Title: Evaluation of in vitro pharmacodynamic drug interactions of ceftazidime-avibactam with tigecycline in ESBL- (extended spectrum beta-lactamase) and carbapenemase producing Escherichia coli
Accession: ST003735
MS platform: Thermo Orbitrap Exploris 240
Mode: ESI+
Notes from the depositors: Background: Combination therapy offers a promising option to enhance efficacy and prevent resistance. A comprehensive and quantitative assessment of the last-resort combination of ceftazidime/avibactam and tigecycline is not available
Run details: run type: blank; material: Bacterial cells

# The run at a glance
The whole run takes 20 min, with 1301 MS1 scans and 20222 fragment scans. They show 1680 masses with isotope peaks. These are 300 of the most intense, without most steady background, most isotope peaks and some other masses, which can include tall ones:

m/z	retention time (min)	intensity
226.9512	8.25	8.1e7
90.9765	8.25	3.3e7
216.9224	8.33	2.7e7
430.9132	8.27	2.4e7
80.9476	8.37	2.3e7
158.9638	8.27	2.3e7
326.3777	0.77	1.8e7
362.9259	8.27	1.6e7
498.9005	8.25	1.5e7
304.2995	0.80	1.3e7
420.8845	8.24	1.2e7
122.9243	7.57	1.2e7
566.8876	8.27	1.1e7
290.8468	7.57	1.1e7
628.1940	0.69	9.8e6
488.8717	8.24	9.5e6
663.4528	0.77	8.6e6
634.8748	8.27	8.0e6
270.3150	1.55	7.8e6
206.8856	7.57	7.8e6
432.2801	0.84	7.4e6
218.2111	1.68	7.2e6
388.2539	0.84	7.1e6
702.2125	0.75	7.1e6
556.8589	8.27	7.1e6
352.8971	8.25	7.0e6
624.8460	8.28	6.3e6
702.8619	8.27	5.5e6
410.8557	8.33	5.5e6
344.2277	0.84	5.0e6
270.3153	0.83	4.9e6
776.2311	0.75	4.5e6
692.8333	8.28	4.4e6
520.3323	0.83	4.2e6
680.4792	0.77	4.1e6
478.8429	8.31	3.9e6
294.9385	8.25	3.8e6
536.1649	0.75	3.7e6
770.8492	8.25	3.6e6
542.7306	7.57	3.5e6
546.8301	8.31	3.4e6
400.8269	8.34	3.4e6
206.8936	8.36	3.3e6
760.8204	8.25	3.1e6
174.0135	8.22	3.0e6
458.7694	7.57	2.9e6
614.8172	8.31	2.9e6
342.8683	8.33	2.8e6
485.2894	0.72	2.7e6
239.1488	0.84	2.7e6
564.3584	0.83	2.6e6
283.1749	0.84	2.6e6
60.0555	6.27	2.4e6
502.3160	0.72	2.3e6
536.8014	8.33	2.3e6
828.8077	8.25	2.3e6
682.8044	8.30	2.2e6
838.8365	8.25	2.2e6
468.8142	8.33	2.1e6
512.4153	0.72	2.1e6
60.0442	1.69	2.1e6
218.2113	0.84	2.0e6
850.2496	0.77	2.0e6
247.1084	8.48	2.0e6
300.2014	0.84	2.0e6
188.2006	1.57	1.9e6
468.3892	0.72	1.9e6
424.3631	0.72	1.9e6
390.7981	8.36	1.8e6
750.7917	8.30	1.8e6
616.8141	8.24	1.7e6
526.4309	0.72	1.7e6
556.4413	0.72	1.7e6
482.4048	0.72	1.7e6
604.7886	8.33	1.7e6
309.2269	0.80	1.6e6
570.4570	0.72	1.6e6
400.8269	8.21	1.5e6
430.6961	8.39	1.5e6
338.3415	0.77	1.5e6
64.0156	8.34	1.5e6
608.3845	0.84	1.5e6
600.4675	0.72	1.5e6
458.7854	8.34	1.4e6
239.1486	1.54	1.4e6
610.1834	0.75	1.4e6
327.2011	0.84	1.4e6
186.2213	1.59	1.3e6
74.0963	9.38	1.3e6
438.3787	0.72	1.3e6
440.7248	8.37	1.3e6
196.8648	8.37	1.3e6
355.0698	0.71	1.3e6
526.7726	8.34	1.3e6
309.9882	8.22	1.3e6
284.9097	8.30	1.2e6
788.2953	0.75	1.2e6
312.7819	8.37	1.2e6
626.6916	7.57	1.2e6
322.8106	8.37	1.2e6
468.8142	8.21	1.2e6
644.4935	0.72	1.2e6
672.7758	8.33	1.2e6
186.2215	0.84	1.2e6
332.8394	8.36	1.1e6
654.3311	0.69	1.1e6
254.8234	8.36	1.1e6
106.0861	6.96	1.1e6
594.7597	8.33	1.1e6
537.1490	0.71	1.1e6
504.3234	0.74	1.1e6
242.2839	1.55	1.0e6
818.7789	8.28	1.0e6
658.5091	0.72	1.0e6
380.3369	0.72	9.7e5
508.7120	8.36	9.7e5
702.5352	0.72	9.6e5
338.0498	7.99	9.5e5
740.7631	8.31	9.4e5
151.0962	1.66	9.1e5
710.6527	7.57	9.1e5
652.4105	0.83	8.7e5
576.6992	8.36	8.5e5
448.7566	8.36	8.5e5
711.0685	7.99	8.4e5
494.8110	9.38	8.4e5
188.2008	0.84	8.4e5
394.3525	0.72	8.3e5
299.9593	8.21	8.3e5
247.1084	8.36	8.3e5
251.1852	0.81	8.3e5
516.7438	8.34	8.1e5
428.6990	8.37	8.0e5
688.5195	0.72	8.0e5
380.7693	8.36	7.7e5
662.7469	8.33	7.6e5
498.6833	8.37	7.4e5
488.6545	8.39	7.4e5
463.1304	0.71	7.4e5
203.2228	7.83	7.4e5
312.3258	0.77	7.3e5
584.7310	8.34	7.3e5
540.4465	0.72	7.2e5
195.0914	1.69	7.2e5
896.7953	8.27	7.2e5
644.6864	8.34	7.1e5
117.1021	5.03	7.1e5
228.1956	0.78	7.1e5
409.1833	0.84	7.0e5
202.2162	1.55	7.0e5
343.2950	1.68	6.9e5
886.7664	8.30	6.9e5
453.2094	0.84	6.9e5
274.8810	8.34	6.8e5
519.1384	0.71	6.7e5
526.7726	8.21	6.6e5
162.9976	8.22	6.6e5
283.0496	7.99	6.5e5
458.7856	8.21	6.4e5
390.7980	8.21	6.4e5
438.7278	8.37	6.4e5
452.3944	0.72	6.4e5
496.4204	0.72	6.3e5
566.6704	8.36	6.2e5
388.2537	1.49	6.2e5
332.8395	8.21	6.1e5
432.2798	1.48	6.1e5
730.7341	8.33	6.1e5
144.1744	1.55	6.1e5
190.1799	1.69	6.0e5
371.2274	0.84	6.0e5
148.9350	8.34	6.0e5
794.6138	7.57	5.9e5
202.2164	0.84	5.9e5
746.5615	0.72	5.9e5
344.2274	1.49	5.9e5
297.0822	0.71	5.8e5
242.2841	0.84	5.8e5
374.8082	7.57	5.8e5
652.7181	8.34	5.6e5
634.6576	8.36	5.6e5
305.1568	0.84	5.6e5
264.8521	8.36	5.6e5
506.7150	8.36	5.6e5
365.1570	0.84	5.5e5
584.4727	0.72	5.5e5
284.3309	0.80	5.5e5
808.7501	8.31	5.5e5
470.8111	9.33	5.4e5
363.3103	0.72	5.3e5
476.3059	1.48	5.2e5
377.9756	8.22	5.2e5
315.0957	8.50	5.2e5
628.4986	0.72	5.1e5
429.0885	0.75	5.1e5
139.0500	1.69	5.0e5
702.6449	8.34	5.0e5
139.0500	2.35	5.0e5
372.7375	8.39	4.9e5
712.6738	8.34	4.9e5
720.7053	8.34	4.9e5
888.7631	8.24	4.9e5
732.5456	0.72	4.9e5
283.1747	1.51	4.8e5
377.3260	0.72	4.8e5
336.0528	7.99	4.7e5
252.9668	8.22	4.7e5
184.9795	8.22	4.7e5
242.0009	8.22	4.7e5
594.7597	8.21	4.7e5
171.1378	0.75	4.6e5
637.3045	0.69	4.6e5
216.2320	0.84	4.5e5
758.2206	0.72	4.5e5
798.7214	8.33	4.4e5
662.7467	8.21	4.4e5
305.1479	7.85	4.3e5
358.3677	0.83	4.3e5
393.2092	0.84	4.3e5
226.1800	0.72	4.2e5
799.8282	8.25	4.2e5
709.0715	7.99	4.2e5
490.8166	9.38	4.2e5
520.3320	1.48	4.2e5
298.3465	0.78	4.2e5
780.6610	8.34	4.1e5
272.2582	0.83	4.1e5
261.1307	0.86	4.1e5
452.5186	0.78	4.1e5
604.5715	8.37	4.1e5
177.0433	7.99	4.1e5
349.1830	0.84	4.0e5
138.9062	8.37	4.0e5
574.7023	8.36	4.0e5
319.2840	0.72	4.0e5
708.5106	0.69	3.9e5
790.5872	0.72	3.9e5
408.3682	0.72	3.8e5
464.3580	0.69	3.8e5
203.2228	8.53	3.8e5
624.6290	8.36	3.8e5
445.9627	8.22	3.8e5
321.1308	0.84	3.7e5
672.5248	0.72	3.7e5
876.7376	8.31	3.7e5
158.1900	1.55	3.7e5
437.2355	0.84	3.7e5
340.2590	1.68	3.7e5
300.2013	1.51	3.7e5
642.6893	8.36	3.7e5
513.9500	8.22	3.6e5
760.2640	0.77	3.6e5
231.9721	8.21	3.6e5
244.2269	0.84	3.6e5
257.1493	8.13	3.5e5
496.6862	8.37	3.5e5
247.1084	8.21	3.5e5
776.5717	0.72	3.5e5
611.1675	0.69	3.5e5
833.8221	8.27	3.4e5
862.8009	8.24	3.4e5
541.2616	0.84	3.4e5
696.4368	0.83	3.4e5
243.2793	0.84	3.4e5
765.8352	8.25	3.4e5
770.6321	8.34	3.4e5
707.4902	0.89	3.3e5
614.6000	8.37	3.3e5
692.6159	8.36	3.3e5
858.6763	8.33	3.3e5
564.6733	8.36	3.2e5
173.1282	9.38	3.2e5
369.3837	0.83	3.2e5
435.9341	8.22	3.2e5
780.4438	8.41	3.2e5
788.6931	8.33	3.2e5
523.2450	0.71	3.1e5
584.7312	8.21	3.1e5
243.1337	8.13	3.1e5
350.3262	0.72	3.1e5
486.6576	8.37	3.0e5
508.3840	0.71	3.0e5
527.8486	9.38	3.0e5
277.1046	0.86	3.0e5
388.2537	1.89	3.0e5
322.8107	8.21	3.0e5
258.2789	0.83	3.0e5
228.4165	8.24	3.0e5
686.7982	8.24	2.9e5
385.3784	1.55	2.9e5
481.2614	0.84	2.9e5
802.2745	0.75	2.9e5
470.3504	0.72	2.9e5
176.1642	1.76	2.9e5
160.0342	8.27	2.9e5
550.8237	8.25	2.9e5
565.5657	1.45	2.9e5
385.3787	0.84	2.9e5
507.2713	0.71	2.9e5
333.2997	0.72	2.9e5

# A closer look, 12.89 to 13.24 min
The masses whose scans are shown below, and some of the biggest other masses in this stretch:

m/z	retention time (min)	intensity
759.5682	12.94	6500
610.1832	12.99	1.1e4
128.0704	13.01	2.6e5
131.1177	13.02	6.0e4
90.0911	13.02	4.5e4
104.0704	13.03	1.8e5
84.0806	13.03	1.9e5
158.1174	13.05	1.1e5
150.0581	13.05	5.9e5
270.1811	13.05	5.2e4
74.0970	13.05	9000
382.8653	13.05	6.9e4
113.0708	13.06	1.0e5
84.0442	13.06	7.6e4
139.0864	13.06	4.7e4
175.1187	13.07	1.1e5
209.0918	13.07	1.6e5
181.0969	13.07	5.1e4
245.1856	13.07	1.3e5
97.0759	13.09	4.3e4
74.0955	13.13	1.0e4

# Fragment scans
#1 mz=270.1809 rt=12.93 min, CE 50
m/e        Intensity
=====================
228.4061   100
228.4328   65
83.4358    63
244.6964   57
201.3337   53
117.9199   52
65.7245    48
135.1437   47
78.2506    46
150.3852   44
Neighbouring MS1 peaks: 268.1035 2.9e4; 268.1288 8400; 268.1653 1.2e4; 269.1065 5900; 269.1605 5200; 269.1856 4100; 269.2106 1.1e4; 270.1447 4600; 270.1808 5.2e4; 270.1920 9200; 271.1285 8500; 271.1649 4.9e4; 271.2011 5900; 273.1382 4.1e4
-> Ion formula probably C13H24N3O3+. This scan alone may not settle the call. Much of the strong signal is not assigned to this ion.

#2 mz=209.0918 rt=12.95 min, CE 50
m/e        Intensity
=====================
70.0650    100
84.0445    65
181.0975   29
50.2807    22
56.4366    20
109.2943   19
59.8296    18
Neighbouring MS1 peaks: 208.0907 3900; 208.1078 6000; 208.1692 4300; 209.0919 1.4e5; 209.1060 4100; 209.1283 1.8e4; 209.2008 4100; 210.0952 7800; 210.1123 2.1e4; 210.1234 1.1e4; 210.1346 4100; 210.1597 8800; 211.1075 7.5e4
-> The ion is C10H13N2O3+. Estimated probability 1.00. Class: Carboxylic acids and derivatives.
Peak formulas, by exact mass:
  181.0975 = C9H13N2O2+ (CO lost)
  84.0445 = C4H6NO+
  70.0650 = C4H8N+
Possible structures (probability):
  1,7-diazatricyclo[7.3.0.03,7]dodecane-2,6,8-trione, O=C1C2CCC(=O)N2C(=O)C2CCCN12 as [M+H]+ 0.21
  Cyclo(Pro-Glu), O=C(O)CCC1NC(=O)C2CCCN2C1=O as [M+H-H2O]+ 0.10
  PyroGlu-Pro, O=C1CCC(C(=O)N2CCCC2C(=O)O)N1 as [M+H-H2O]+ 0.06
  something else 0.63

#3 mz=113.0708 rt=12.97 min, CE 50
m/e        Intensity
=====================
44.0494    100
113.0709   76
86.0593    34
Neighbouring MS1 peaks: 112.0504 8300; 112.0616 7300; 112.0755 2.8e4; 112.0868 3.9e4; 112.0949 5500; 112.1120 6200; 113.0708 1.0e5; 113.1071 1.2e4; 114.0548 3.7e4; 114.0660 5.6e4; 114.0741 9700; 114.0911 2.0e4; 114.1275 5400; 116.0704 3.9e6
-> Ion formula probably C5H9N2O+. This scan alone may not settle the call. Estimated probability 0.83.
Peak formulas, by exact mass:
  113.0709 = precursor
  86.0593 = C4H8NO+ (HCN lost)
  44.0494 = C2H6N+ (C3H3NO lost)

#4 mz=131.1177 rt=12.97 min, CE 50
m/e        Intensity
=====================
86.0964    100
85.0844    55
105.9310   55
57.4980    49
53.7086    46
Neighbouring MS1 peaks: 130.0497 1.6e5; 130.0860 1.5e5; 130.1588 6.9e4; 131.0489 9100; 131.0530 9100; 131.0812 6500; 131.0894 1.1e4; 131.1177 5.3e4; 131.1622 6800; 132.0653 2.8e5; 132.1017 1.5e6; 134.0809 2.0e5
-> Likely formula C6H14N2O ([M+H]+, ion C6H15N2O+). Much of the strong signal is not assigned to this ion.

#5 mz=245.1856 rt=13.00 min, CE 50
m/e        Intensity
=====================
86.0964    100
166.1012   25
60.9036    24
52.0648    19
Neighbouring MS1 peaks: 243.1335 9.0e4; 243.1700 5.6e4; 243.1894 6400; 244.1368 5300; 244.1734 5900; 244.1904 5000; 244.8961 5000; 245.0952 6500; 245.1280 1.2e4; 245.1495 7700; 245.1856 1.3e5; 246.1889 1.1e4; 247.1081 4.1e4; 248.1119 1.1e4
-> The ion is C12H25N2O3+. Estimated probability 0.98. Class: Carboxylic acids and derivatives.
Peak formulas, by exact mass:
  86.0964 = C5H12N+
Possible structures for C12H24N2O3 [M+H]+ (probability):
  Leucylleucine, CC(C)CC(N)C(=O)NC(CC(C)C)C(=O)O 0.26
  something else 0.74

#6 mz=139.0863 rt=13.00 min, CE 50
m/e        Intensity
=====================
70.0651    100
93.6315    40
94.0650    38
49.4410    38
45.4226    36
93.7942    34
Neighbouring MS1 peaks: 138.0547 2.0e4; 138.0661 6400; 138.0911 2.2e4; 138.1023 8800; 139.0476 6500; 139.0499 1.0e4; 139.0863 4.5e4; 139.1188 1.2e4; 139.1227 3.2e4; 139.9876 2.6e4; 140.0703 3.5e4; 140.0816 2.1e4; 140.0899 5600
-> The ion is C7H11N2O+. This scan alone may not settle the call. The spectrum may be mixed.

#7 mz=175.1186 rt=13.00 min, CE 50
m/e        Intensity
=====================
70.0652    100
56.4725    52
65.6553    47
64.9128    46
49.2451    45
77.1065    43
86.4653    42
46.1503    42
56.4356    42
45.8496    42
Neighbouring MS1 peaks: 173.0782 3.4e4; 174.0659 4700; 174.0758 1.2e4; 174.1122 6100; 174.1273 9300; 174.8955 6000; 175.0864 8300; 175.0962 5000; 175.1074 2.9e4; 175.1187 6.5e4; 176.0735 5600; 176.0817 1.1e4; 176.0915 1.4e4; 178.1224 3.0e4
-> Likely formula C6H14N4O2 ([M+H]+, ion C6H15N4O2+). Much of the strong signal is not assigned to this ion.

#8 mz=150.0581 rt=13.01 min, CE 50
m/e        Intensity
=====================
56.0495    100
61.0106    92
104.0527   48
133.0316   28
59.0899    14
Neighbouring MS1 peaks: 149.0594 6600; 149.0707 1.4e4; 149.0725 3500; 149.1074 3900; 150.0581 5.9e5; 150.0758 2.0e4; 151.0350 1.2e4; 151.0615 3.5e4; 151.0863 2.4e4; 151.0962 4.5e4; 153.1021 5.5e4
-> [M+H]+ of C5H11NO2S: Methionine, CSCCC(N)C(=O)O. Estimated probability 0.90. Class: Carboxylic acids and derivatives.
Peak formulas, by exact mass:
  133.0316 = C5H9O2S+ (NH3 lost)
  104.0527 = C4H10NS+ (CH2O2 lost)
  61.0106 = C2H5S+ (C3H7NO2 lost)
  56.0495 = C3H6N+ (C2H6O2S lost)
Possible structures for C5H11NO2S [M+H]+ (probability):
  Methionine, CSCCC(N)C(=O)O 0.90
  something else 0.10

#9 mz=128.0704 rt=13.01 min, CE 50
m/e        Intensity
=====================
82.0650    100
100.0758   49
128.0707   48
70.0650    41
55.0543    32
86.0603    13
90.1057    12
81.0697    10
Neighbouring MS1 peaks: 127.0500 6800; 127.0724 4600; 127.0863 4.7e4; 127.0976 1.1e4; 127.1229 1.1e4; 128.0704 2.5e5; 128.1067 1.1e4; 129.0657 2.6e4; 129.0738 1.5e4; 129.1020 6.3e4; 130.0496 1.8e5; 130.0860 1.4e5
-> The ion is C6H10NO2+. Estimated probability 1.00.
Peak formulas, by exact mass:
  128.0707 = precursor
  100.0758 = C5H10NO+ (CO lost)
  86.0603 = C4H8NO+ (C2H2O lost)
  82.0650 = C5H8N+ (CH2O2 lost)
  70.0650 = C4H8N+ (C2H2O2 lost)
  55.0543 = C4H7+ (C2H3NO2 lost)

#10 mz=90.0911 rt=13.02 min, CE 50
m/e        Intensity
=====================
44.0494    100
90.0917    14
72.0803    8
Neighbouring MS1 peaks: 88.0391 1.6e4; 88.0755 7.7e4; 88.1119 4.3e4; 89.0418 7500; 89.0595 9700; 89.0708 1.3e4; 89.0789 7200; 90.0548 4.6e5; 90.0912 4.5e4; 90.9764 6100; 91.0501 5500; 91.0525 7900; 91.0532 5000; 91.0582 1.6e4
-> Likely formula C4H11NO ([M+H]+, ion C4H12NO+). Estimated probability 0.99. Class: Organonitrogen compounds.
Peak formulas, by exact mass:
  90.0917 = precursor
  72.0803 = C4H10N+ (H2O lost)
  44.0494 = C2H6N+ (C2H6O lost)
Possible structures for C4H11NO [M+H]+ (probability):
  Dimethylethanolamine, CN(C)CCO 0.38
  2-(ethylamino)ethanol, CCNCCO 0.12
  3-(methylamino)propan-1-ol, CNCCCO 0.04
  something else 0.46

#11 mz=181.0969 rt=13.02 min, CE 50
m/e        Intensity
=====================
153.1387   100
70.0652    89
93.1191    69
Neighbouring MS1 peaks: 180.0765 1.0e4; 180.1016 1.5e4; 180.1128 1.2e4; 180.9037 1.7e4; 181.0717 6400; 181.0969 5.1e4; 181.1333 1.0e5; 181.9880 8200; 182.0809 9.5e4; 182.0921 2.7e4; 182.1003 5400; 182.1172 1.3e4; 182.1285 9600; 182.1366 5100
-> The ion is C9H13N2O2+. Possibly formed in the source. Much of the strong signal is not assigned to this ion. The spectrum may be mixed.

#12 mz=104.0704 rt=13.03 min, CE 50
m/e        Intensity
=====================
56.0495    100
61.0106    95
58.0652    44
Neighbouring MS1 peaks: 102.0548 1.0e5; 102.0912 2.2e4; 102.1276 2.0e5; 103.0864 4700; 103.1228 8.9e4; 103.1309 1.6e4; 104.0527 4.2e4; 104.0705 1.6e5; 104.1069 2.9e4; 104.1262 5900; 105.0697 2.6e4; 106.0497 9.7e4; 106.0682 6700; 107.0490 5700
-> Likely formula C4H9NO2 ([M+H]+, ion C4H10NO2+). Estimated probability 0.85.
Peak formulas, by exact mass:
  58.0652 = C3H8N+ (CH2O2 lost)
  56.0495 = C3H6N+ (CH4O2 lost)
Possible structures for C4H9NO2 [M+H]+ (probability):
  (3-aminooxetan-3-yl)methanol, NC1(CO)COC1 0.11
  something else 0.89

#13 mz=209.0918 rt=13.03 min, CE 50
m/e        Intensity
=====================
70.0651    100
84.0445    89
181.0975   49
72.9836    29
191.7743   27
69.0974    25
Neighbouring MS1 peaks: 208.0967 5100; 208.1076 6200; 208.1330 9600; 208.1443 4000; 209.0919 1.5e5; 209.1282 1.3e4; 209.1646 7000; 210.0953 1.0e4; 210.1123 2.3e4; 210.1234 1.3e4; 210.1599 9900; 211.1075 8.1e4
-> The ion is C10H13N2O3+. Estimated probability 1.00. Class: Carboxylic acids and derivatives.
Peak formulas, by exact mass:
  181.0975 = C9H13N2O2+ (CO lost)
  84.0445 = C4H6NO+
  70.0651 = C4H8N+
Possible structures (probability):
  1,7-diazatricyclo[7.3.0.03,7]dodecane-2,6,8-trione, O=C1C2CCC(=O)N2C(=O)C2CCCN12 as [M+H]+ 0.21
  Cyclo(Pro-Glu), O=C(O)CCC1NC(=O)C2CCCN2C1=O as [M+H-H2O]+ 0.10
  PyroGlu-Pro, O=C1CCC(C(=O)N2CCCC2C(=O)O)N1 as [M+H-H2O]+ 0.06
  something else 0.63

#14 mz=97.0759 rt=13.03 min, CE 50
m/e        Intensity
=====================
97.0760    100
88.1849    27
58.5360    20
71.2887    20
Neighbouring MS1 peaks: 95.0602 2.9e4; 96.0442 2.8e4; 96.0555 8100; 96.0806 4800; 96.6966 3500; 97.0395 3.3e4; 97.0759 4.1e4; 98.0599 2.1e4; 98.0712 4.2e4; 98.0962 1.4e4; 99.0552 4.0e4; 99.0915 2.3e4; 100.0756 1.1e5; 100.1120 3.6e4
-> The ion is C5H9N2+. This scan alone may not settle the call.

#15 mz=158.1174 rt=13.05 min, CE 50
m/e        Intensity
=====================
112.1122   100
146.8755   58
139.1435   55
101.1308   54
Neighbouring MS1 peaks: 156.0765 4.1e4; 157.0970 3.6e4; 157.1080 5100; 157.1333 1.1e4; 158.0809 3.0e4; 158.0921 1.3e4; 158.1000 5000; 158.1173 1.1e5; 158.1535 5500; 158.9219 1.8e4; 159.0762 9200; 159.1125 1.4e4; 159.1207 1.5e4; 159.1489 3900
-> The ion is C8H16NO2+. Much of the strong signal is not assigned to this ion.

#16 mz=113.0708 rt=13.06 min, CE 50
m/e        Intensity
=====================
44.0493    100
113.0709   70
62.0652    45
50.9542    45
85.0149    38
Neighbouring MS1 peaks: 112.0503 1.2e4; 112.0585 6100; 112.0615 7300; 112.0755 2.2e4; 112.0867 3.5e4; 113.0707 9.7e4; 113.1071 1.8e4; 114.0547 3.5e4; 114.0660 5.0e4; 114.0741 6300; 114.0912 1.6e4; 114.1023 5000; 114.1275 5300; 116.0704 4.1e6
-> Ion formula probably C5H9N2O+.

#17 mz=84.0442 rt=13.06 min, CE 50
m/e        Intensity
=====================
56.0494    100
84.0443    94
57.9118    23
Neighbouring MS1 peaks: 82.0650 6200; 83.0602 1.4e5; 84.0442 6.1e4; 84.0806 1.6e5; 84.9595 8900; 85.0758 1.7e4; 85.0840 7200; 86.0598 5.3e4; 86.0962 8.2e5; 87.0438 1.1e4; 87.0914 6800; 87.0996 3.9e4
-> Likely formula C4H5NO ([M+H]+, ion C4H6NO+). This scan alone may not settle the call. Estimated probability 0.81. The spectrum may be mixed.
Peak formulas, by exact mass:
  84.0443 = precursor
  56.0494 = C3H6N+ (CO lost)

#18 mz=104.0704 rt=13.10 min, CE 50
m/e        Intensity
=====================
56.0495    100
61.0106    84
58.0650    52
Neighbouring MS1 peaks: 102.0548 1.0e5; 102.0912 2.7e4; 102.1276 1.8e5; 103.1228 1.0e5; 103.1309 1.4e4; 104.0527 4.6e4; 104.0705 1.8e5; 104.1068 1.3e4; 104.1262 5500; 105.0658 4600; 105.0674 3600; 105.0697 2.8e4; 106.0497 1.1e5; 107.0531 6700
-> Likely formula C4H9NO2 ([M+H]+, ion C4H10NO2+). Estimated probability 0.85.
Peak formulas, by exact mass:
  58.0650 = C3H8N+ (CH2O2 lost)
  56.0495 = C3H6N+ (CH4O2 lost)
Possible structures for C4H9NO2 [M+H]+ (probability):
  (3-aminooxetan-3-yl)methanol, NC1(CO)COC1 0.11
  something else 0.89

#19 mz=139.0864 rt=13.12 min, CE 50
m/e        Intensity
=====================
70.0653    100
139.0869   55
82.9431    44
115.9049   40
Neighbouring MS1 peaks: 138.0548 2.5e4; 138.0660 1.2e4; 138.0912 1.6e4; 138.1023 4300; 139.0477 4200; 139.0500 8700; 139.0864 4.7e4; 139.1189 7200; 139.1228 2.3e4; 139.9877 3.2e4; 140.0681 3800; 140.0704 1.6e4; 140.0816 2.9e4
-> Likely formula C7H10N2O ([M+H]+, ion C7H11N2O+). Estimated probability 0.84. The spectrum may be mixed.
Peak formulas, by exact mass:
  139.0869 = precursor
  70.0653 = C4H8N+ (C3H3NO lost)

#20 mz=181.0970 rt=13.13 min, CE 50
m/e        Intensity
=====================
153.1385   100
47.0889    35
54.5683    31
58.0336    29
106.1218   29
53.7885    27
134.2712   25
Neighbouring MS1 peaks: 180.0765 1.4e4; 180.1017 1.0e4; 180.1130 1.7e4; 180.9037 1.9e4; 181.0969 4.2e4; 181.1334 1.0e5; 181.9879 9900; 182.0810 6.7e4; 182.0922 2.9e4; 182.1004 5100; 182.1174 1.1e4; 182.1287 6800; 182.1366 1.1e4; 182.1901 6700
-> The ion is C9H13N2O2+. This scan alone may not settle the call. Much of the strong signal is not assigned to this ion. The spectrum may be mixed.

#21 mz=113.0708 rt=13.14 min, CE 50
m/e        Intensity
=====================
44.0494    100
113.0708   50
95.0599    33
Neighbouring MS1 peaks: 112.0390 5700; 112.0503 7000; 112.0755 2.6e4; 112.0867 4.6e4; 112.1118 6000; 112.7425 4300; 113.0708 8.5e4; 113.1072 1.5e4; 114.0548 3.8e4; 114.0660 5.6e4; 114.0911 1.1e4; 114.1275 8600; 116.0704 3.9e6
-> Ion formula probably C5H9N2O+. This scan alone may not settle the call. Estimated probability 0.88.
Peak formulas, by exact mass:
  113.0708 = precursor
  95.0599 = C5H7N2+ (H2O lost)
  44.0494 = C2H6N+ (C3H3NO lost)

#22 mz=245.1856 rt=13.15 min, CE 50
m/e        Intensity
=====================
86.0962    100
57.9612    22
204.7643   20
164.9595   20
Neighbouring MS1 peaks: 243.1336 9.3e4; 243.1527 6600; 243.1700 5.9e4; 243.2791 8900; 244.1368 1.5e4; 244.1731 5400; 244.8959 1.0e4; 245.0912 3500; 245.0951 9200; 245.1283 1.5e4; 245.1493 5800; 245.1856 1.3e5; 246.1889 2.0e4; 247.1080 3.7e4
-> Ion formula probably C12H25N2O3+. Estimated probability 0.89. Class: Carboxylic acids and derivatives.
Peak formulas, by exact mass:
  86.0962 = C5H12N+
Possible structures for C12H24N2O3 [M+H]+ (probability):
  Leucylleucine, CC(C)CC(N)C(=O)NC(CC(C)C)C(=O)O 0.26
  something else 0.74

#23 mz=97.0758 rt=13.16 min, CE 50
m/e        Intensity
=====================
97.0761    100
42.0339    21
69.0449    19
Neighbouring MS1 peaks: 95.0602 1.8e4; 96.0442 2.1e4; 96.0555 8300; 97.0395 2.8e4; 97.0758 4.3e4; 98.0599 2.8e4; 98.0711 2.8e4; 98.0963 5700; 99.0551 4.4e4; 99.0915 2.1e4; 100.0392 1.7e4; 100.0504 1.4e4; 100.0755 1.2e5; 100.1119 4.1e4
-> Likely formula C5H8N2 ([M+H]+, ion C5H9N2+). Estimated probability 0.80.
Peak formulas, by exact mass:
  97.0761 = precursor
  69.0449 = C3H5N2+ (C2H4 lost)
  42.0339 = C2H4N+ (C3H5N lost)

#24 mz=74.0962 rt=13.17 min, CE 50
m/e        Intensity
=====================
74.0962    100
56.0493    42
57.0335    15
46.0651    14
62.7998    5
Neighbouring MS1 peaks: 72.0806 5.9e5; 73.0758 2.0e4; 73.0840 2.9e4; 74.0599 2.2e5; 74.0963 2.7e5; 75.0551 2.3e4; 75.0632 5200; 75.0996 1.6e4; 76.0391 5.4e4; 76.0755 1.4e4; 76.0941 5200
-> The ion is C4H12N+. This scan alone may not settle the call.

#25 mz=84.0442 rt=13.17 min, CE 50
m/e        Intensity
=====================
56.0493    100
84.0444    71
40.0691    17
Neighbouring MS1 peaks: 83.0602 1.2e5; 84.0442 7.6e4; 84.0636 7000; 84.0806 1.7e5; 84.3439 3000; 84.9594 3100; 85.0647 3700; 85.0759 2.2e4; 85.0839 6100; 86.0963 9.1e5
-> The ion is C4H6NO+. This scan alone may not settle the call. Estimated probability 0.98. The spectrum may be mixed.
Peak formulas, by exact mass:
  84.0444 = precursor
  56.0493 = C3H6N+ (CO lost)

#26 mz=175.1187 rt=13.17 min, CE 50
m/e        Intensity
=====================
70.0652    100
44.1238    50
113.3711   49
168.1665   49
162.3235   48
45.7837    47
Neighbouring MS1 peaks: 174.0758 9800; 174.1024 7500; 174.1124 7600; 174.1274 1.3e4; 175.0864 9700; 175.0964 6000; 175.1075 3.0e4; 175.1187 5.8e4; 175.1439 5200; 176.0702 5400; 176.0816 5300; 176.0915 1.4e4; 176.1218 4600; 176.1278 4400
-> The ion is C6H15N4O2+. This scan alone may not settle the call. Much of the strong signal is not assigned to this ion.

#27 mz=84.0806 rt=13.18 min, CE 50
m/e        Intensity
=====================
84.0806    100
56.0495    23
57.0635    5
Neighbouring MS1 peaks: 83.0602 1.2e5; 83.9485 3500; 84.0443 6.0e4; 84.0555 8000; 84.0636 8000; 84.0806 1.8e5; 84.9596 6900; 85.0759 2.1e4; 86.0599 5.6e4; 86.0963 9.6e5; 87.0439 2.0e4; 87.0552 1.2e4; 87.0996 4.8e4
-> Likely formula C5H9N ([M+H]+, ion C5H10N+). This scan alone may not settle the call. Estimated probability 0.78.
Peak formulas, by exact mass:
  84.0806 = precursor
  56.0495 = C3H6N+ (C2H4 lost)
Possible structures for C5H9N [M+H]+ (probability):
  Pentanenitrile, CCCCC#N 0.35
  2-Methylbutyronitrile, CCC(C)C#N 0.07
  2-ethyl-3-methyl-2H-azirine, CCC1N=C1C 0.05
  something else 0.53

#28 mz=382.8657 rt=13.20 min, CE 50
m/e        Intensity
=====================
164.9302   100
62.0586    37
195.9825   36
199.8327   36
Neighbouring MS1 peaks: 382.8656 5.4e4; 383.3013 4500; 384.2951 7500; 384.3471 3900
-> Reads as inorganic or metal-containing ion. Estimated probability 0.65.

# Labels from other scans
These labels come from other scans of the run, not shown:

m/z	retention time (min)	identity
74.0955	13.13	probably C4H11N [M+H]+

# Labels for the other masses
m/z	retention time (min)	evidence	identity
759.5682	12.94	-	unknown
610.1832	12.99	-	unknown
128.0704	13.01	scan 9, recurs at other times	C6H10NO2+ (perhaps background, or a peak's tail)
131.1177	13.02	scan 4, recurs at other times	probably C6H14N2O [M+H]+ (the spectrum may be mixed) (perhaps background, or a peak's tail)
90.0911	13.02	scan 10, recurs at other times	probably C4H11NO [M+H]+ (perhaps background, or a peak's tail)
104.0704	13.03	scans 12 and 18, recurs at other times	probably C4H9NO2 [M+H]+ (perhaps background, or a peak's tail)
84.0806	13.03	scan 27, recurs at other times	probably C5H9N [M+H]+ (perhaps background, or a peak's tail)
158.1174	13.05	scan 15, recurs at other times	probably C8H16NO2+ (the spectrum may be mixed) (perhaps background, or a peak's tail)
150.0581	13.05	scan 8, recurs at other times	Methionine, C5H11NO2S [M+H]+ (perhaps background, or a peak's tail)
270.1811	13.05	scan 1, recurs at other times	tentatively C13H24N3O3+ (the spectrum may be mixed) (perhaps background, or a peak's tail)
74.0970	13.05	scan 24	probably C4H12N+
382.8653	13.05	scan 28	probably an inorganic or metal-containing ion
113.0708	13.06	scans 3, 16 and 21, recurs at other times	tentatively C5H9N2O+ (perhaps background, or a peak's tail)
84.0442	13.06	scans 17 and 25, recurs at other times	probably C4H5NO [M+H]+ (the spectrum may be mixed) (perhaps background, or a peak's tail)
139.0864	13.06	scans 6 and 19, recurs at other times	probably C7H10N2O [M+H]+ (the spectrum may be mixed) (perhaps background, or a peak's tail)
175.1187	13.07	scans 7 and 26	probably C6H14N4O2 [M+H]+ (the spectrum may be mixed)
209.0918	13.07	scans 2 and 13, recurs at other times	C10H13N2O3+ (perhaps background, or a peak's tail)
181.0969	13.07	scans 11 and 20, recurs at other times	probably C9H13N2O2+ (the spectrum may be mixed) (perhaps background, or a peak's tail)
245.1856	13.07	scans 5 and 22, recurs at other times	C12H25N2O3+ (perhaps background, or a peak's tail)
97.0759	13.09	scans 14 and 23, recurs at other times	probably C5H8N2 [M+H]+ (perhaps background, or a peak's tail)